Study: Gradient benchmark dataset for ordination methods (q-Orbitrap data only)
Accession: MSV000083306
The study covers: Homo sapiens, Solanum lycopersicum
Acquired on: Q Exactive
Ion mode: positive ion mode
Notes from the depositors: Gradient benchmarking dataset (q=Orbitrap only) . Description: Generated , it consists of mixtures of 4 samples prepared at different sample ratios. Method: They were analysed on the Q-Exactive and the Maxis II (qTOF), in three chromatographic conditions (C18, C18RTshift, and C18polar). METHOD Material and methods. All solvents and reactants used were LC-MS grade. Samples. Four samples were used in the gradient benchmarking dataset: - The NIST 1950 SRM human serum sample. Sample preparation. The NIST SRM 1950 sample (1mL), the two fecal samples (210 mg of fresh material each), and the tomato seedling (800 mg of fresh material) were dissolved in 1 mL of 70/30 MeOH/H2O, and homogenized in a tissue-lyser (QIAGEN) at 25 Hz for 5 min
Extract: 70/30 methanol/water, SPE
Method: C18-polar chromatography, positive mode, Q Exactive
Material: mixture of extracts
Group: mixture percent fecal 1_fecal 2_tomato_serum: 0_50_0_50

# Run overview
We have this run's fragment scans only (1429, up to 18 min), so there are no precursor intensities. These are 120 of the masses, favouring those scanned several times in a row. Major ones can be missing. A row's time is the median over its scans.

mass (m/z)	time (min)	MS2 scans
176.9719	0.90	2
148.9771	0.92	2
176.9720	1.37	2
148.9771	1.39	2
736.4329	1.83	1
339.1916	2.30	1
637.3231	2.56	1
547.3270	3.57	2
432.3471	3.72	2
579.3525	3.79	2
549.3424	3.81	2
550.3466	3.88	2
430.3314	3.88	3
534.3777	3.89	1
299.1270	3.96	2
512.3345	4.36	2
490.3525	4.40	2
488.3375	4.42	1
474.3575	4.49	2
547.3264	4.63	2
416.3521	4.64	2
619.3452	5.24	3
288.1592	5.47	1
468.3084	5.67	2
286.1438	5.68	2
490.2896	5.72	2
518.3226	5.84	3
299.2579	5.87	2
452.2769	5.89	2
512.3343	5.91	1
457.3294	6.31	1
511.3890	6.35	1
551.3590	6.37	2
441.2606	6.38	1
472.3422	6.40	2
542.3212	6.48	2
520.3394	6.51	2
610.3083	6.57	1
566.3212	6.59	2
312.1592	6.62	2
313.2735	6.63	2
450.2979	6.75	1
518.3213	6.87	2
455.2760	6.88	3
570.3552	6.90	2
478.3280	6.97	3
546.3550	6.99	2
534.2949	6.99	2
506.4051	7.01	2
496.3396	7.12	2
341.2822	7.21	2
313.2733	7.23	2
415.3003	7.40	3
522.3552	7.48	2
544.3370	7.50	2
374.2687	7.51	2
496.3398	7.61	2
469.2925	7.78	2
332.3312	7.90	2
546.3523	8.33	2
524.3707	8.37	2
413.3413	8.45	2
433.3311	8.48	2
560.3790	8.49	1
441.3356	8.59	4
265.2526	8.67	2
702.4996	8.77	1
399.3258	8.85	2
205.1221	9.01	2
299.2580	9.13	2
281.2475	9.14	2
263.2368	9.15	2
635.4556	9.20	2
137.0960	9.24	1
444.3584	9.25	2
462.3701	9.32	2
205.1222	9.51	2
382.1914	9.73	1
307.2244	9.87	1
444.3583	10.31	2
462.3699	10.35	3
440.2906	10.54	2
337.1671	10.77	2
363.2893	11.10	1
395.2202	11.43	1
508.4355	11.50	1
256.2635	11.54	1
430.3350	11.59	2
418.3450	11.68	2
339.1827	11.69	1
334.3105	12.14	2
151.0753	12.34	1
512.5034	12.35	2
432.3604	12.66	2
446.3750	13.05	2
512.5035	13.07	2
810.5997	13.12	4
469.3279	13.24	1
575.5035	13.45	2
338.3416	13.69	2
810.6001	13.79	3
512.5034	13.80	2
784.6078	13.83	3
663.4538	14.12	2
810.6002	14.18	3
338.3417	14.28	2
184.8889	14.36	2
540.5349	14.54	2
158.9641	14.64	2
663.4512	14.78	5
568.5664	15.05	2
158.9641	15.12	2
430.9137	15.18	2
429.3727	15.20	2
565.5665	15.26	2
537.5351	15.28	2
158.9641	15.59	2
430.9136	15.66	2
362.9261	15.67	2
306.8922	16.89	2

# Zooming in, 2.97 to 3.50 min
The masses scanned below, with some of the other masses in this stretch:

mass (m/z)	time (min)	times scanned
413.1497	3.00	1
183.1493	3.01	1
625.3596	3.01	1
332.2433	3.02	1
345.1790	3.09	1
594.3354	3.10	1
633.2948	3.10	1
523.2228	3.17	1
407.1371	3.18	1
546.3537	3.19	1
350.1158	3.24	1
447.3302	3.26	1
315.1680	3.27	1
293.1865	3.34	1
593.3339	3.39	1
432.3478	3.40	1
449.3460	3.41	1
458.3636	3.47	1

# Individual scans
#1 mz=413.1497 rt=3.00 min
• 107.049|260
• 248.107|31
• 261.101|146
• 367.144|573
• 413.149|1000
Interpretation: Ion C25H21N2O4+, likely [M+H]+ of C25H20N2O4; structure open.
Fragment ions: 413.149 = C25H21N2O4+ (precursor); 367.144 = C24H19N2O2+; 261.101 = C17H13N2O+; 248.107 = C17H14NO+; 107.049 = C7H7O+

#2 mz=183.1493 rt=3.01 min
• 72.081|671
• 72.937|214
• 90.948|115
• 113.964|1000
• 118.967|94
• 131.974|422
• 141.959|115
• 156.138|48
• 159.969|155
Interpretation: Reads as inorganic or metal-containing ion.

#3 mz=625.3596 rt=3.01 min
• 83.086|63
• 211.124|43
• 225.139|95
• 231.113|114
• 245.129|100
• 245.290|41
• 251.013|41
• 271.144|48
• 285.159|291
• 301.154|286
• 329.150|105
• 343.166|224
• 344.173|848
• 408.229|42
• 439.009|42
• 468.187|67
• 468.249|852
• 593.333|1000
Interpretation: Ion C34H49N4O7+, likely [M+H]+ of C34H48N4O7; structure open.
Fragment ions: 593.333 = C33H45N4O6+; 468.249 = C26H34N3O5+; 408.229 = C24H30N3O3+; 344.173 = C19H24N2O4+•; 343.166 = C19H23N2O4+; 329.150 = C18H21N2O4+; 301.154 = C17H21N2O3+; 285.159 = C17H21N2O2+; 271.144 = C16H19N2O2+; 245.129 = C14H17N2O2+; 231.113 = C13H15N2O2+; 225.139 = C15H17N2+; 83.086 = C6H11+

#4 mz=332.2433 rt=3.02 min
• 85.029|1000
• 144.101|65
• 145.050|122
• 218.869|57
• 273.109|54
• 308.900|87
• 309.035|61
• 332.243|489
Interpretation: Fragments are those of a acylcarnitine. Mass fits CAR 10:0;O, C17H33NO5, as [M+H]+.
Fragment ions: 332.243 = C17H34NO5+ (precursor); 145.050 = C6H9O4+; 144.101 = C7H14NO2+; 85.029 = C4H5O2+

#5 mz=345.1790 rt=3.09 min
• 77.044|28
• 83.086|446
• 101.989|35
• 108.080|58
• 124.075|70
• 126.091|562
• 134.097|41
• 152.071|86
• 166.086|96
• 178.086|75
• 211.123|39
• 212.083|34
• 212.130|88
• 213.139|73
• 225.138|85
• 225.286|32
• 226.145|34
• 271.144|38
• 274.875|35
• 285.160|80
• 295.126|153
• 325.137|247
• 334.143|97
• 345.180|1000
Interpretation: Low-mass fragments fit 166.086 C9H12NO2+, 152.071 C8H10NO2+, 134.097 C9H12N+, 126.091 C7H12NO+, 124.075 C7H10NO+, 108.080 C7H10N+, 83.086 C6H11+.

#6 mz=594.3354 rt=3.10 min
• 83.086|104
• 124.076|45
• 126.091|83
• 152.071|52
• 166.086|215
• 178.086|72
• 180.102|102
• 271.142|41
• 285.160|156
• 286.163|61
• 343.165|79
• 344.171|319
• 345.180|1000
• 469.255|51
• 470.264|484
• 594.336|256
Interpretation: Best ion formula, uncertain: C33H45N4O6+. What was isolated is the M+1 isotope of that ion.

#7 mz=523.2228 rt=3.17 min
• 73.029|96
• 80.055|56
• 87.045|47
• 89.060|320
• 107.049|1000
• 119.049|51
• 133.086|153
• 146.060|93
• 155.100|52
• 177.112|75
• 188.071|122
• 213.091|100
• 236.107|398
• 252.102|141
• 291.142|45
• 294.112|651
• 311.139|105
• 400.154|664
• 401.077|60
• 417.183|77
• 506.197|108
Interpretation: Ion C32H31N2O5+, likely [M+H]+ of C32H30N2O5; structure open.
Fragment ions: 506.197 = C32H28NO5+; 400.154 = C25H22NO4+; 311.139 = C18H19N2O3+; 294.112 = C18H16NO3+; 252.102 = C16H14NO2+; 236.107 = C16H14NO+; 213.091 = C14H13O2+; 188.071 = C11H10NO2+; 146.060 = C9H8NO+; 119.049 = C8H7O+; 107.049 = C7H7O+; 87.045 = C4H7O2+; 73.029 = C3H5O2+

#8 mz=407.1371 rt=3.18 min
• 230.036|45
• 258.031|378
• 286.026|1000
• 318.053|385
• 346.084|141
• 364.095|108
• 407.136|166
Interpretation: Composition C20H24ClN2O5+; not identified further.
Fragment ions: 407.136 = C20H24ClN2O5+ (precursor); 364.095 = C18H19ClNO5+; 346.084 = C18H17ClNO4+; 318.053 = C16H13ClNO4+; 258.031 = C14H9ClNO2+; 230.036 = C13H9ClNO+

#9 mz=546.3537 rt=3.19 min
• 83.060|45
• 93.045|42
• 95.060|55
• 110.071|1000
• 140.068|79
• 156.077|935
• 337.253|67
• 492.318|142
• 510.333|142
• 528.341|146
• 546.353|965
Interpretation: Ion C30H48N3O6+, likely [M+H]+ of C30H47N3O6; structure open.
Candidates for C30H47N3O6 [M+H]+, with the chance of each: 0.14 His-CA, CC(CCC(=O)NC(Cc1cnc[nH]1)C(=O)O)C1CCC2C3C(O)CC4CC(O)CCC4(C)C3CC(O)C12C; 0.08 His-bMCA, CC(CCC(=O)NC(Cc1cnc[nH]1)C(=O)O)C1CCC2C3C(O)C(O)C4CC(O)CCC4(C)C3CCC12C (in silico); 0.78 other
Fragment ions: 546.353 = C30H48N3O6+ (precursor); 528.341 = C30H46N3O5+; 510.333 = C30H44N3O4+; 492.318 = C27H44N2O6+•; 337.253 = C24H33O+; 156.077 = C6H10N3O2+; 110.071 = C5H8N3+; 95.060 = C5H7N2+; 93.045 = C5H5N2+; 83.060 = C4H7N2+

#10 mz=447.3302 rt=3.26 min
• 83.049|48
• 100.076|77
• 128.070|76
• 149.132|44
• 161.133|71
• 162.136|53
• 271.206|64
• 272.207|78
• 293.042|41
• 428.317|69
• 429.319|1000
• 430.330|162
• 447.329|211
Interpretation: Precursor loses H2O to 429.319. Low-mass fragments fit 128.070 C6H10NO2+, 100.076 C5H10NO+.

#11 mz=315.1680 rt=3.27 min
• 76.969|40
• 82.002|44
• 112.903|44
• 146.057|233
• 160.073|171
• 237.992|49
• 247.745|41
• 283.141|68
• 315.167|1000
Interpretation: Best ion formula, uncertain: C16H24N2NaO3+.
Fragment ions: 315.167 = C16H24N2NaO3+ (precursor); 283.141 = C15H20N2NaO2+; 160.073 = C8H11NNaO+; 146.057 = C7H9NNaO+

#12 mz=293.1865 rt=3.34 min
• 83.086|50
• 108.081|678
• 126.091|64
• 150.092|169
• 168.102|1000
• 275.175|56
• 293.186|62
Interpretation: Composition C16H25N2O3+; not identified further.
Fragment ions: 293.186 = C16H25N2O3+ (precursor); 275.175 = C16H23N2O2+; 168.102 = C9H14NO2+; 150.092 = C9H12NO+; 126.091 = C7H12NO+; 108.081 = C7H10N+; 83.086 = C6H11+

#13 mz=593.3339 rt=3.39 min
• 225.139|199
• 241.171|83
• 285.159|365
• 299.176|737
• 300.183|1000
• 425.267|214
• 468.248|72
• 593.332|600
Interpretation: Best ion formula, uncertain: C33H45N4O6+.
Candidates for C33H44N4O6 [M+H]+, with the chance of each: 0.17 CCC1=C(C)C(Cc2[nH]c(C=C3N=C(CC4NC(=O)C(C)C4CC)C(C)=C3CCC(=O)O)c(CCC(=O)O)c2C)NC1=O (in silico); 0.83 other
Fragment ions: 593.332 = C33H45N4O6+ (precursor); 468.248 = C26H34N3O5+; 300.183 = C18H24N2O2+•; 299.176 = C18H23N2O2+; 285.159 = C17H21N2O2+; 225.139 = C15H17N2+

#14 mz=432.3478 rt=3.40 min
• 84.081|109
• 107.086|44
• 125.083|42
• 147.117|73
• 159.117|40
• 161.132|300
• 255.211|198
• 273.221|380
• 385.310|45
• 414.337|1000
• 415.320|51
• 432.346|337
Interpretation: Ion C27H46NO3+, likely [M+H]+ of C27H45NO3; structure open.
Candidates for C27H45NO3 [M+H]+, with the chance of each: 0.10 CC1CNC2(OC3CC4C5CCC6CC(O)CCC6(C)C5CCC4(C)C3C2C)C(O)C1; 0.90 other
Fragment ions: 432.346 = C27H46NO3+ (precursor); 415.320 = C27H43O3+; 414.337 = C27H44NO2+; 385.310 = C26H41O2+; 273.221 = C19H29O+; 255.211 = C19H27+; 161.132 = C12H17+; 159.117 = C12H15+; 147.117 = C11H15+; 107.086 = C8H11+; 84.081 = C5H10N+

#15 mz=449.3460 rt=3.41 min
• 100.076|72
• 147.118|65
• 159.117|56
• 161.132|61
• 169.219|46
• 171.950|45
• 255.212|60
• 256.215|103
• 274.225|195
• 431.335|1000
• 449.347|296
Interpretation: Precursor loses H2O to 431.335. Low-mass fragments fit 161.132 C12H17+, 100.076 C5H10NO+.

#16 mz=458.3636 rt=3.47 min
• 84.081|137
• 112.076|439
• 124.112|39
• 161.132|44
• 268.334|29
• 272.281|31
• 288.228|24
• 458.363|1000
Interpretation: Composition C29H48NO3+; not identified further.
Candidates for C29H47NO3 [M+H]+, with the chance of each: 0.15 CC1=C(CC2CCCC3CC(=O)CCC32C)C(C)CCC2(C1)OC1CC(C)CN(O)C1C2C; 0.07 CCOC12CC(C)CNC1C(C)C1C(CC3C4CCC5CC(=O)CCC5(C)C4CCC31C)O2 (in silico); 0.03 CC(=O)N1CC(C)CCC12OC1CC3C4CCC5CC(O)CCC5(C)C4CCC3(C)C1C2C; 0.75 other
Fragment ions: 458.363 = C29H48NO3+ (precursor); 161.132 = C12H17+; 124.112 = C8H14N+; 112.076 = C6H10NO+; 84.081 = C5H10N+

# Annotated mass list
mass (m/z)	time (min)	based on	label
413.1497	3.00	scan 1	probably C25H20N2O4 [M+H]+
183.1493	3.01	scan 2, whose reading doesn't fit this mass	unknown
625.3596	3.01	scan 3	probably C34H48N4O7 [M+H]+
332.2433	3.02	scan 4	CAR 10:0;O, C17H33NO5 [M+H]+
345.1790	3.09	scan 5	unknown
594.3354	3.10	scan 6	perhaps an isotope peak of C33H45N4O6+
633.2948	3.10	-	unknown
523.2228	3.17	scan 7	probably C32H30N2O5 [M+H]+
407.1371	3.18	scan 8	C20H24ClN2O5+
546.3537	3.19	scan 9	probably C30H47N3O6 [M+H]+
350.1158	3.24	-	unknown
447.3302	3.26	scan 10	unknown
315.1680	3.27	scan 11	tentatively C16H24N2NaO3+
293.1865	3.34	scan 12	C16H25N2O3+
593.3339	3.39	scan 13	tentatively C33H45N4O6+
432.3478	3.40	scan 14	probably C27H45NO3 [M+H]+
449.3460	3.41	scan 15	unknown
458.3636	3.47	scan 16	C29H48NO3+